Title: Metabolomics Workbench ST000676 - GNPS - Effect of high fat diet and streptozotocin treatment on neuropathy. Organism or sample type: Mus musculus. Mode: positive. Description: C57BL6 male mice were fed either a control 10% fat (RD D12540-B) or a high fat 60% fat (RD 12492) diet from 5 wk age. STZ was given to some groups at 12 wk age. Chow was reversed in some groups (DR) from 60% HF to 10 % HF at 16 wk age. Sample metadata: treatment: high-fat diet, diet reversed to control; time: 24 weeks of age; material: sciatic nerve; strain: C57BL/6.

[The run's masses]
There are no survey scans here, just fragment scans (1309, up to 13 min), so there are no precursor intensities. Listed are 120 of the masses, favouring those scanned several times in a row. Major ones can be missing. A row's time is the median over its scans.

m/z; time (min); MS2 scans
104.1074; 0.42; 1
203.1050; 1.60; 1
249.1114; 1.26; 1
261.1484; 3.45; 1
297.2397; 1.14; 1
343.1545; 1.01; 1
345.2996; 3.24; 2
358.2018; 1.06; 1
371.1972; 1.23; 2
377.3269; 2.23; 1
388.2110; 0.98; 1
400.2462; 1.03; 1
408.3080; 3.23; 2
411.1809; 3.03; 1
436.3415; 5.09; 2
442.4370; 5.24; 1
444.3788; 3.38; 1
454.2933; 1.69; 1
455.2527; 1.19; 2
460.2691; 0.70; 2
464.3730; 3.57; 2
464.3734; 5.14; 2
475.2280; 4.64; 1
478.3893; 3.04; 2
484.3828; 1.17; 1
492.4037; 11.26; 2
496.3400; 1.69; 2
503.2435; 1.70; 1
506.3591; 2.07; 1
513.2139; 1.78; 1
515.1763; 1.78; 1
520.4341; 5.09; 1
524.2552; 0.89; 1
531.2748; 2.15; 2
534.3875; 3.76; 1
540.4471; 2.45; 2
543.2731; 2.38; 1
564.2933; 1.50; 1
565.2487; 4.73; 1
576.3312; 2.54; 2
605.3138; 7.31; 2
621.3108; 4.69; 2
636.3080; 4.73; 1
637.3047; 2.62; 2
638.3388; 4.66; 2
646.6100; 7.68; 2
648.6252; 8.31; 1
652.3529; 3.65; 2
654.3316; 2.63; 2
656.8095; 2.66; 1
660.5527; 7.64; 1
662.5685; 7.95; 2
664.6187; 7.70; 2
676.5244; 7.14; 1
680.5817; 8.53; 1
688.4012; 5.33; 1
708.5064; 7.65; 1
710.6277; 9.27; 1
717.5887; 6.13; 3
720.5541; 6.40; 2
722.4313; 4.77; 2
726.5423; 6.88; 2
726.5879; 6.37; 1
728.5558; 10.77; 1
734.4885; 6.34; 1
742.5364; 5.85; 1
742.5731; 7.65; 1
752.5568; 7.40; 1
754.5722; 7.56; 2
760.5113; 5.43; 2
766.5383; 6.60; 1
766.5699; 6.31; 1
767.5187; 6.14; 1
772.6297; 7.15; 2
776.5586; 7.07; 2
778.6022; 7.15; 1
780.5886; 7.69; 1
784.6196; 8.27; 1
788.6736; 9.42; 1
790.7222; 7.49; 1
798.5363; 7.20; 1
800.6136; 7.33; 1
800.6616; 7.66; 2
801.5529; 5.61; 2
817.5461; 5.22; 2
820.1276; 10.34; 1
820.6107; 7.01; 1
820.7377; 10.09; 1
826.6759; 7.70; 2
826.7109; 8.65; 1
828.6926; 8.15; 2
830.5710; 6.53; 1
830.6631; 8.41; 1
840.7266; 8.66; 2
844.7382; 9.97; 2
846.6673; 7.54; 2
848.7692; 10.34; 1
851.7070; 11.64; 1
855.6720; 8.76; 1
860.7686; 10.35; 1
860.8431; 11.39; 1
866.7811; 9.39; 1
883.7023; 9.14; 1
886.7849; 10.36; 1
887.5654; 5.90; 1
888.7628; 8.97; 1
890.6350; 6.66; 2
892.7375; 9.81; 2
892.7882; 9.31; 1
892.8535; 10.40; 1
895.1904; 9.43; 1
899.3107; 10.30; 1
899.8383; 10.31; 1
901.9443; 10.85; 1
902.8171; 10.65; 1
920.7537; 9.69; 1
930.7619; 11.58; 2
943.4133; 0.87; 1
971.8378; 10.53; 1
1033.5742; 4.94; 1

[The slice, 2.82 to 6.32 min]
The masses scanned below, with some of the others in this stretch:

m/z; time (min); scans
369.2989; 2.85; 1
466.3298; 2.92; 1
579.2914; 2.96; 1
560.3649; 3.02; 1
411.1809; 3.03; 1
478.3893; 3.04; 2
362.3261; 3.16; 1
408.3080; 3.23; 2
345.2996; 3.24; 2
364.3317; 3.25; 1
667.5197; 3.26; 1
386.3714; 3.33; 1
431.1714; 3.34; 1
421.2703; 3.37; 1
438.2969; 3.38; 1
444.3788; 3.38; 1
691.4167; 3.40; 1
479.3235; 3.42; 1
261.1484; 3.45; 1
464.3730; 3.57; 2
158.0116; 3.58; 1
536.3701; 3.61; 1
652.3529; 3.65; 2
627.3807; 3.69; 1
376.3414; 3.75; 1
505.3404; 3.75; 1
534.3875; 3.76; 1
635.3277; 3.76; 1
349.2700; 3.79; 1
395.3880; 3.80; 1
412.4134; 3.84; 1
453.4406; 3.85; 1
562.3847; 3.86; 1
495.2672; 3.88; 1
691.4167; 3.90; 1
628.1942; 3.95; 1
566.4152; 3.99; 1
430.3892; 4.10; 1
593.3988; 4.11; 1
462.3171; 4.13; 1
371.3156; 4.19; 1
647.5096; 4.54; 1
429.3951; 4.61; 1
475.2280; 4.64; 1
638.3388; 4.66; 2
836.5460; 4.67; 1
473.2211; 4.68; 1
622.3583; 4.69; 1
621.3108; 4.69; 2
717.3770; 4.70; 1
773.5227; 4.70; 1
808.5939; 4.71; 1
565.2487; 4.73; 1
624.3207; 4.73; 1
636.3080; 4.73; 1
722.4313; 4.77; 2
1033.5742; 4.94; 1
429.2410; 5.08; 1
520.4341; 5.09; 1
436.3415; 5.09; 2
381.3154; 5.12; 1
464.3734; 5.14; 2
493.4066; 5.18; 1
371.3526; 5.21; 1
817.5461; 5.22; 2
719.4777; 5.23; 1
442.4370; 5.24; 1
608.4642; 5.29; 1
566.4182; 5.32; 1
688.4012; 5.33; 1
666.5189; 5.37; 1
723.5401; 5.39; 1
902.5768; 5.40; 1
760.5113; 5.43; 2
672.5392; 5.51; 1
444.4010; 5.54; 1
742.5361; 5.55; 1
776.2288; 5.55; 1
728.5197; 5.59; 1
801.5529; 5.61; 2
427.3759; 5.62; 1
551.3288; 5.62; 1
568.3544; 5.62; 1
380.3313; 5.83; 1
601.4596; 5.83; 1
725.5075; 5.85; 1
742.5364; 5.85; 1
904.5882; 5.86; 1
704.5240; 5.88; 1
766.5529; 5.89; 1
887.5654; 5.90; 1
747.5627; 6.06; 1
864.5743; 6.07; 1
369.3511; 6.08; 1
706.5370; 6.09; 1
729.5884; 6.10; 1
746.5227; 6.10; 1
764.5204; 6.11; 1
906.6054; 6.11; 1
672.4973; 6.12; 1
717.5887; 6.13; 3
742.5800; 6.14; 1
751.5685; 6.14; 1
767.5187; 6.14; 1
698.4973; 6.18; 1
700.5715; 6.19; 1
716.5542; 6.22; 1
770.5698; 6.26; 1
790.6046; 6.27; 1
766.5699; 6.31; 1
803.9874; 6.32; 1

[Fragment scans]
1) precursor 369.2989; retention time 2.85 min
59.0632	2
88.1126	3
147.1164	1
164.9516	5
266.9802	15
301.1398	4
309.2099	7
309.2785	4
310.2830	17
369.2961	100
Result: Mass differences fit C2H4O2 to 309.2785. By mass alone: 147.1164 C11H15+, 88.1126 C5H14N+.

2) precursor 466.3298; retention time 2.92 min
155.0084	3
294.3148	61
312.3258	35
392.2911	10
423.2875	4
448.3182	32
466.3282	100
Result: Fragments: 312.3258 C20H42NO+, 294.3148 C20H40N+. Ion C23H49NO6P+, likely [M+H]+ of C23H48NO6P; structure open.

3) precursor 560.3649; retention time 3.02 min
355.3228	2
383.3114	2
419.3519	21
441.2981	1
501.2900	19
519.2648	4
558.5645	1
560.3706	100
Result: Mass differences fit C3H9N to 501.2900. Fragments: 501.2900 C24H47NaO7P+, 383.3114 C21H44NaO4+. Likely the lipid LPC 19:0 (C27H56NO7P, [M+Na]+).

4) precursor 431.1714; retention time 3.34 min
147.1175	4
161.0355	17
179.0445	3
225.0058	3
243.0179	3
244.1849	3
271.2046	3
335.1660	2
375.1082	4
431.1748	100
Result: Mass differences fit C4H8 to 375.1082. Best ion formula, uncertain: C20H33O6P2+.
Structure candidates for C20H32O6P2 [M+H]+, most likely first:
- COP1OCC2(CO1)COP(Oc1ccc(C(C)(C)C)cc1C(C)(C)C)OC2 (in silico) 17%
- not listed 83%

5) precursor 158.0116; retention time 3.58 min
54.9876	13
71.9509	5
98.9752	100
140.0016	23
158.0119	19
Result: Likely inorganic or metal-containing ion.

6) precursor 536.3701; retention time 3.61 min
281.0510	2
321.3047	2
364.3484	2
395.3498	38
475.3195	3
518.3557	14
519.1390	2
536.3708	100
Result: lysophosphatidylethanolamine; LPE 22:1; C27H54NO7P; [M+H]+.

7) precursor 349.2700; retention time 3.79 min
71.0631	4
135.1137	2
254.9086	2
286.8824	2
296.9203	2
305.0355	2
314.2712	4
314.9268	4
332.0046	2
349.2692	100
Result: Not annotated.

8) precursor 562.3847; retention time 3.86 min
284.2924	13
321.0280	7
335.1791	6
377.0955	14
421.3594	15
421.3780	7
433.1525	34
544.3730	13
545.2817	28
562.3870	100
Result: Mass differences fit H2O to 544.3730. Peaks explained: 544.3730 C29H55NO6P+, 421.3780 C24H54O3P+, 284.2924 C18H38NO+. Best ion formula, uncertain: C29H57NO7P+.

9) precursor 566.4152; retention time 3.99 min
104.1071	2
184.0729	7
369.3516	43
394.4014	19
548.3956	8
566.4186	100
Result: Peaks explained: 394.4014 C26H52NO+, 369.3516 C27H45+, 184.0729 C5H15NO4P+, 104.1071 C5H14NO+. Tentatively the lipid LPC 21:0 (C29H60NO7P, [M+H]+).

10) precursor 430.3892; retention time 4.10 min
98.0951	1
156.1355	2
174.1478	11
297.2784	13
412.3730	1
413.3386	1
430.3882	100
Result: Ion C25H52NO4+, likely [M+H]+ of C25H51NO4; structure open. Likely class: Fatty Acyls.
Structure candidates for C25H51NO4 [M+H]+, most likely first:
- CCCCCCCCCCCCCCCC(=O)OC(C)CN(CC(C)O)CC(C)O (in silico) 17%
- not listed 83%

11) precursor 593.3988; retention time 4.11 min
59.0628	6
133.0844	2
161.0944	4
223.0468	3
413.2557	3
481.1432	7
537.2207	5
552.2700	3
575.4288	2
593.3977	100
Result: Unknown.

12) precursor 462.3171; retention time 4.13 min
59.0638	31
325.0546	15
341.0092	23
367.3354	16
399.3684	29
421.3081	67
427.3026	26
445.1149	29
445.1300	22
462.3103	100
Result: No confident match or formula.

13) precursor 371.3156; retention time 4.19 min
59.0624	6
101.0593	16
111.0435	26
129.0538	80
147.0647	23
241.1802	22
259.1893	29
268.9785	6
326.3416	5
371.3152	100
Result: [M+H]+ of Di(2-ethylhexyl) adipate (C22H42O4); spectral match. C(C)CCC(CC)COC(=O)CCCCC(=O)OCC(CC)CCCC. Belongs to Fatty Acyls.

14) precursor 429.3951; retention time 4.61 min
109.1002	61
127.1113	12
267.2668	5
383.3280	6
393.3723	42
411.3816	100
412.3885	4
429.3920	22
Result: Assigned ions: 411.3816 C26H51O3+, 109.1002 C8H13+. Ion C26H53O4+, likely [M+H]+ of C26H52O4; structure open. Likely class: Fatty Acyls.

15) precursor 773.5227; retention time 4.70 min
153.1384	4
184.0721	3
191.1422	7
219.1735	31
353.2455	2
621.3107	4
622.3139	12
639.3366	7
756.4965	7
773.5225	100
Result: Mass differences fit NH3 to 756.4965. By mass alone: 153.1384 C9H17N2+.

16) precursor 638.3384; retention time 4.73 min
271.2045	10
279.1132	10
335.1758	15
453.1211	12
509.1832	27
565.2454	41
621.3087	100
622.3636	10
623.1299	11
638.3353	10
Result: Mass differences fit NH3 to 621.3087. Best ion formula, uncertain: C33H54NO7P2+.
Structure candidates for C33H50O7P2 [M+NH4]+, most likely first:
- CC(C)(C)c1ccc(OP2OCC3(CO2)COP(=O)(Oc2ccc(C(C)(C)C)cc2C(C)(C)C)OC3)c(C(C)(C)C)c1 39%
- not listed 61%

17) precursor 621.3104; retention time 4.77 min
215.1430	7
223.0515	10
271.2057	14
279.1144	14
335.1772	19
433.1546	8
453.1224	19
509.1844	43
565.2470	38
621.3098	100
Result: Ion C33H51O7P2+, likely [M+H]+ of C33H50O7P2; structure open. Likely class: Benzene and substituted derivatives.

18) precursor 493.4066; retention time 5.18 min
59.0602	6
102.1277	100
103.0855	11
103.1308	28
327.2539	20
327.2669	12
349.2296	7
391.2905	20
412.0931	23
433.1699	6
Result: Best ion formula, uncertain: C30H54NO4+. What was isolated is the M+1 isotope of that ion.

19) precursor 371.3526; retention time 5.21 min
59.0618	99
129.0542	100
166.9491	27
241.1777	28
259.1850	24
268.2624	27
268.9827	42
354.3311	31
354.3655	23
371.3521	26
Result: Unknown.

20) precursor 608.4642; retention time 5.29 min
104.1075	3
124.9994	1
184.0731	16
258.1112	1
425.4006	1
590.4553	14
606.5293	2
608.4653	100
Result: Lipid: LPC 24:0 (C32H66NO7P, [M+H]+).

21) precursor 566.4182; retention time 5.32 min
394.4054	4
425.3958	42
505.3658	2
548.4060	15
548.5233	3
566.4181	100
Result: Assigned ions: 548.4060 C29H59NO6P+, 425.3958 C27H53O3+, 394.4054 C26H52NO+. Level 3: LPE 24:0 | C29H60NO7P | [M+H]+. Branching and the place of the chain on the backbone are not determined.

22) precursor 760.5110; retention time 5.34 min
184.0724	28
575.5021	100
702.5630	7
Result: [M+H]+ of PS 34:2, C40H74NO10P (rule-based lipid annotation).

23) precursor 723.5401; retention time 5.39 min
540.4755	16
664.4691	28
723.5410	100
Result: Ion C39H77N2NaO6P+, likely [M+Na]+ of C39H77N2O6P; structure open.

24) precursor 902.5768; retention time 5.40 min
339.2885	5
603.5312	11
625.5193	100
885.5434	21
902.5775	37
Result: PI 38:5, C47H81O13P, [M+NH4]+; phosphatidylinositol by its class-specific fragments.

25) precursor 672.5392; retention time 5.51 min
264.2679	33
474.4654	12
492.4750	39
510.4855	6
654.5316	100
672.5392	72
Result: Assigned ions: 654.5316 C38H72NO7+, 492.4750 C32H62NO2+. hexosylceramide; HexCer 18:1;O2/14:0; C38H73NO8; [M+H]+.

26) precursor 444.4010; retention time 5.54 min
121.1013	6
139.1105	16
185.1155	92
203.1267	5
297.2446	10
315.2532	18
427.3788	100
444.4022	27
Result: Fragments: 427.3788 C26H51O4+, 315.2532 C18H35O4+, 185.1155 C10H17O3+. Ion C26H54NO4+, likely [M+NH4]+ of C26H50O4; structure open. Likely class: Fatty Acyls.

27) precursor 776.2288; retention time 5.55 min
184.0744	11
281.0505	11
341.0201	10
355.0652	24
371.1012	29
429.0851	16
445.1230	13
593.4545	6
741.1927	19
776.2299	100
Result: Likely siloxane background ion.

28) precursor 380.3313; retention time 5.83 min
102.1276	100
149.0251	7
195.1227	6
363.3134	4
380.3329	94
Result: By mass alone: 102.1276 C6H16N+. Candidate ion formulas, none certain: C27H42N+ 0.80.

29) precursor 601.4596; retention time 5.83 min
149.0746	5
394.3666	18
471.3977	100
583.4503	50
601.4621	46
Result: Peaks explained: 583.4503 C33H63N2O4S+, 394.3666 C25H48NO2+, 149.0746 C5H13N2OS+. Ion C33H65N2O5S+, likely [M+H]+ of C33H64N2O5S; structure open. Likely class: Fatty Acyls.
Structure candidates for C33H64N2O5S [M+H]+, most likely first:
- CCCCCCCCCCCCCCCCCCCCCC(=O)SCCNC(=O)CCNC(=O)C(O)C(C)(C)CO (in silico) 19%
- not listed 81%

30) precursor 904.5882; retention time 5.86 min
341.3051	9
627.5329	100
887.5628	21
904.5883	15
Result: Assigned ions: 887.5628 C47H84O13P+, 627.5329 C41H71O4+, 341.3051 C21H41O3+. Level 3: PI 38:4 | C47H83O13P | [M+NH4]+.

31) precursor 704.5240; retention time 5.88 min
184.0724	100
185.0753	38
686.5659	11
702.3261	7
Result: PC 30:1, C38H74NO8P, [M+H]+; phosphatidylcholine by its class-specific fragments.

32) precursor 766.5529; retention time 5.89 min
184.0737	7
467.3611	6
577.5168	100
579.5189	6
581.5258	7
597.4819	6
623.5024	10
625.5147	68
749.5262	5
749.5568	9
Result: Assigned ions: 749.5262 C40H78O10P+, 625.5147 C34H74O7P+, 577.5168 C37H69O4+, 184.0737 C5H15NO4P+. Best ion formula, uncertain: C40H81NO10P+.

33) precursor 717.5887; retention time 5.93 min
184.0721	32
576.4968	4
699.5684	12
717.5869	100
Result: Lipid: SM 35:1;O2 (C40H81N2O6P, [M+H]+).

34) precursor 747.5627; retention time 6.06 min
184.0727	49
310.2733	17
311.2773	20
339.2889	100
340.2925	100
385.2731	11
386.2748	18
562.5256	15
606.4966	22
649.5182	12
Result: Best ion formula, uncertain: C40H80N2O8P+.

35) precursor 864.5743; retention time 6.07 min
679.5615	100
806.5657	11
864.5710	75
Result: Best ion formula, uncertain: C48H83NO10P+.

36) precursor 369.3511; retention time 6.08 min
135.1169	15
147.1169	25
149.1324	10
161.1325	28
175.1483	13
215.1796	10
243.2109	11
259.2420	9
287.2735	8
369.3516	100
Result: Peaks explained: 161.1325 C12H17+, 147.1169 C11H15+, 135.1169 C10H15+. The ion is C27H45+. Likely class: Steroids and steroid derivatives. Possibly formed in the source.

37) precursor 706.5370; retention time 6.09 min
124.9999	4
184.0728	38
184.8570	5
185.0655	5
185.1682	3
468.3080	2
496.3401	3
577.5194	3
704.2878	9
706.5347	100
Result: [M+H]+ of PC 30:0, C38H76NO8P (rule-based lipid annotation). Sum composition; the individual chains are not resolved.

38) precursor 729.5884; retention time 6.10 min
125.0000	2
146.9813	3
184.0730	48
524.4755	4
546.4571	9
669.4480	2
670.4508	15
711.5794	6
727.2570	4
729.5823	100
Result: Fragment formulas: 711.5794 C41H80N2O5P+, 184.0730 C5H15NO4P+, 125.0000 C2H6O4P+. [M+H]+ of SM 36:2;O2, C41H81N2O6P.

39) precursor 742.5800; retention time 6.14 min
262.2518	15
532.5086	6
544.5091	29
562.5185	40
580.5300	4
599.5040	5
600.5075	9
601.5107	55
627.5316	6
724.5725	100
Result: Ion C42H80NO9+, likely [M+H]+ of C42H79NO9; structure open. Likely class: Sphingolipids.

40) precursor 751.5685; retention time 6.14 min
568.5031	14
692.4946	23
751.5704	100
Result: Comes out with scan 38, and together they fit one molecule, C41H81N2O6P, as [M+H]+ there and [M+Na]+ here. [M+Na]+ of SM 36:2;O2, C41H81N2O6P.

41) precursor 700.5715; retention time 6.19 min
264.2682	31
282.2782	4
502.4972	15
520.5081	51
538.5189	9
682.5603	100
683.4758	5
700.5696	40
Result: Lipid: HexCer 18:1;O2/16:0 (C40H77NO8, [M+H]+).

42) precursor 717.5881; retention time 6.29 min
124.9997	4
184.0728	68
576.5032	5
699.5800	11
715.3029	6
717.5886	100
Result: Level 3: SM 35:1;O2 | C40H81N2O6P | [M+H]+. Sum composition; the individual chains are not resolved.

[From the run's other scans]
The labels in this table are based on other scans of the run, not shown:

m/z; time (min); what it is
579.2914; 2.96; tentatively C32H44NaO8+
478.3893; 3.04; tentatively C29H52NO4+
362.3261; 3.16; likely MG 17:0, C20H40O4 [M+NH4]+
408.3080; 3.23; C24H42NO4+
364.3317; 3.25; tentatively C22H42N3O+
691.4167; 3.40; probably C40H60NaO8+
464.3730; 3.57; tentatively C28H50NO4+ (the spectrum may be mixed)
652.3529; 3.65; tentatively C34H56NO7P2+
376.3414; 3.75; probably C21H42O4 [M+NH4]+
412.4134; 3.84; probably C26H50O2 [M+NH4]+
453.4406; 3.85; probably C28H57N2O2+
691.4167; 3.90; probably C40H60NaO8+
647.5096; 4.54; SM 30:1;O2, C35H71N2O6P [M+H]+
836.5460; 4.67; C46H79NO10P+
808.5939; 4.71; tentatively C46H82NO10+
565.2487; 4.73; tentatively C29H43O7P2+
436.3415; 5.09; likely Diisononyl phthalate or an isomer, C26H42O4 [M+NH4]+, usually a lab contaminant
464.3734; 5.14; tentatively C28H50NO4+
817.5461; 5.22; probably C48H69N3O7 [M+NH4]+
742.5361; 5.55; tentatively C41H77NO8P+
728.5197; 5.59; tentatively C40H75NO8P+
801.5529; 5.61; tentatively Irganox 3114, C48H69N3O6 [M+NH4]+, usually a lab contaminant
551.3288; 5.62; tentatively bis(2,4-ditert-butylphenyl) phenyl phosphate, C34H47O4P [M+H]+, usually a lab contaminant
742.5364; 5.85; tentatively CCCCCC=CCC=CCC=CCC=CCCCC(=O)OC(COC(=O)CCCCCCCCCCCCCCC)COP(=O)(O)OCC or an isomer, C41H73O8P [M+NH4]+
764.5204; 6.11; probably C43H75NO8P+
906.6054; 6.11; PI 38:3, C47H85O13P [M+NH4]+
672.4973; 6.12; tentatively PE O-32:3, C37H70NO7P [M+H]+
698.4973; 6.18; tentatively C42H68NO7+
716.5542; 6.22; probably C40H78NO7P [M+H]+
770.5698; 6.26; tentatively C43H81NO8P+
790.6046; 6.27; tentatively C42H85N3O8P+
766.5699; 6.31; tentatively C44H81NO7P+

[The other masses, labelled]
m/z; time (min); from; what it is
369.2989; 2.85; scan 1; unlabelled
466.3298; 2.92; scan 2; probably C23H48NO6P [M+H]+
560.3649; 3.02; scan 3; likely LPC 19:0, C27H56NO7P [M+Na]+
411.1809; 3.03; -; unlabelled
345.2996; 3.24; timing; probably [M+H]+ of the molecule that gives 362.3261 (likely MG 17:0)
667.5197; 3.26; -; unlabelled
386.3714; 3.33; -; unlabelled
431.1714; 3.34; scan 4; tentatively C20H33O6P2+
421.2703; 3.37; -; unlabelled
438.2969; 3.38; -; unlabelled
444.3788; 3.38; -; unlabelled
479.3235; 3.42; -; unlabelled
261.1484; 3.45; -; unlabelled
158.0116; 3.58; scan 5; probably an inorganic or metal-containing ion
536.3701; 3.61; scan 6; LPE 22:1, C27H54NO7P [M+H]+
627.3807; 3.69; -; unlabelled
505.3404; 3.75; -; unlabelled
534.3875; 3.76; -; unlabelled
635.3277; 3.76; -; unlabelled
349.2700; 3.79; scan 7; unlabelled
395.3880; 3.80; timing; probably [M+H]+ of the molecule that gives 412.4134 (C26H50O2)
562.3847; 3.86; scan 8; tentatively C29H57NO7P+
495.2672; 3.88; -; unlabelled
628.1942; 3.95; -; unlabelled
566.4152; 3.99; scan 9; tentatively LPC 21:0, C29H60NO7P [M+H]+
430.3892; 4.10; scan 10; probably C25H51NO4 [M+H]+
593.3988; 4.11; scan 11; unlabelled
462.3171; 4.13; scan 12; unlabelled
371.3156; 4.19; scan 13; putatively Di(2-ethylhexyl) adipate, C22H42O4 [M+H]+, usually a lab contaminant
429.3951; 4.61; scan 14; probably C26H52O4 [M+H]+
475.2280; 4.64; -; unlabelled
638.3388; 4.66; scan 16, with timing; probably [M+NH4]+ of the molecule that gives 621.3108 (C33H50O7P2)
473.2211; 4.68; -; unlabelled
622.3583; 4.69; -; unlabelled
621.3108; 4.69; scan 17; probably C33H50O7P2 [M+H]+
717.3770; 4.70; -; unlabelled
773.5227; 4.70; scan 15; unlabelled
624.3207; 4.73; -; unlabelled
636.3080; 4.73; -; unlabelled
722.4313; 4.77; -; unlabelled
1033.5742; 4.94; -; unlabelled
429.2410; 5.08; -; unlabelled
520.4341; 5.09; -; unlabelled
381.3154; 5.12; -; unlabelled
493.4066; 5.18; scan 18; perhaps an isotope peak of C30H54NO4+
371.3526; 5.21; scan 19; unlabelled
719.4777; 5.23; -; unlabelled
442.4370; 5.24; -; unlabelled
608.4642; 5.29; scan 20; LPC 24:0, C32H66NO7P [M+H]+
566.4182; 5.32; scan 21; LPE 24:0, C29H60NO7P [M+H]+
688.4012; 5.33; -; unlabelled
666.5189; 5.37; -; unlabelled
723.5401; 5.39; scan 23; probably C39H77N2O6P [M+Na]+
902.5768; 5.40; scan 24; PI 38:5, C47H81O13P [M+NH4]+
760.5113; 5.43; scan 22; PS 34:2, C40H74NO10P [M+H]+
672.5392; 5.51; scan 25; HexCer 18:1;O2/14:0, C38H73NO8 [M+H]+
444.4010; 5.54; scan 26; probably C26H50O4 [M+NH4]+
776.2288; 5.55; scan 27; probably a siloxane background ion
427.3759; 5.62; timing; probably [M+H]+ of the molecule that gives 444.4010 (C26H50O4)
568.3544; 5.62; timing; probably [M+NH4]+ of the molecule that gives 551.3288 (tentatively bis(2,4-ditert-butylphenyl) phenyl phosphate), usually a lab contaminant
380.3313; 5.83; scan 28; unlabelled
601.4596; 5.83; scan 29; probably C33H64N2O5S [M+H]+
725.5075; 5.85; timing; probably [M+H]+ of the molecule that gives 742.5364 (C41H73O8P)
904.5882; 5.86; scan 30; PI 38:4, C47H83O13P [M+NH4]+
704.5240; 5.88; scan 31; PC 30:1, C38H74NO8P [M+H]+
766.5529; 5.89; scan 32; tentatively C40H81NO10P+
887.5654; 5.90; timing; probably [M+H]+ of the molecule that gives 904.5882 (PI 38:4)
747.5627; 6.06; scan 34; tentatively C40H80N2O8P+
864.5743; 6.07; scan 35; tentatively C48H83NO10P+
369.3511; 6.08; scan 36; C27H45+
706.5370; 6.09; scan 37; PC 30:0, C38H76NO8P [M+H]+
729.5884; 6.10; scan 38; SM 36:2;O2, C41H81N2O6P [M+H]+
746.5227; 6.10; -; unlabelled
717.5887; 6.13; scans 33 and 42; SM 35:1;O2, C40H81N2O6P [M+H]+
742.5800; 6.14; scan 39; probably C42H79NO9 [M+H]+
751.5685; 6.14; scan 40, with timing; probably [M+Na]+ of the molecule that gives 729.5884 (SM 36:2;O2)
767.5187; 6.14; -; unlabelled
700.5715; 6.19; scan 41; HexCer 18:1;O2/16:0, C40H77NO8 [M+H]+
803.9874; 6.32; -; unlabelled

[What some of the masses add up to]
- At 3.16 min, 2 masses probably come from one molecule, likely MG 17:0 (C20H40O4): 362.3261 [M+NH4]+ and 345.2996 [M+H]+.
- At 3.84 min, 2 masses probably come from one molecule, C26H50O2: 412.4134 [M+NH4]+ and 395.3880 [M+H]+.
- At 4.69 min, 2 masses probably come from one molecule, C33H50O7P2: 621.3108 [M+H]+ and 638.3388 [M+NH4]+.
- At 5.54 min, 2 masses probably come from one molecule, C26H50O4: 444.4010 [M+NH4]+ and 427.3759 [M+H]+.
- At 5.62 min, 2 masses probably come from one molecule, tentatively bis(2,4-ditert-butylphenyl) phenyl phosphate (C34H47O4P), usually a lab contaminant: 551.3288 [M+H]+ and 568.3544 [M+NH4]+.
- At 5.85 min, 2 masses probably come from one molecule, tentatively CCCCCC=CCC=CCC=CCC=CCCCC(=O)OC(COC(=O)CCCCCCCCCCCCCCC)COP(=O)(O)OCC or an isomer (C41H73O8P): 742.5364 [M+NH4]+ and 725.5075 [M+H]+.
- At 5.86 min, 2 masses probably come from one molecule, PI 38:4 (C47H83O13P): 904.5882 [M+NH4]+ and 887.5654 [M+H]+.
- At 6.10 min, 2 masses probably come from one molecule, SM 36:2;O2 (C41H81N2O6P): 729.5884 [M+H]+ and 751.5685 [M+Na]+.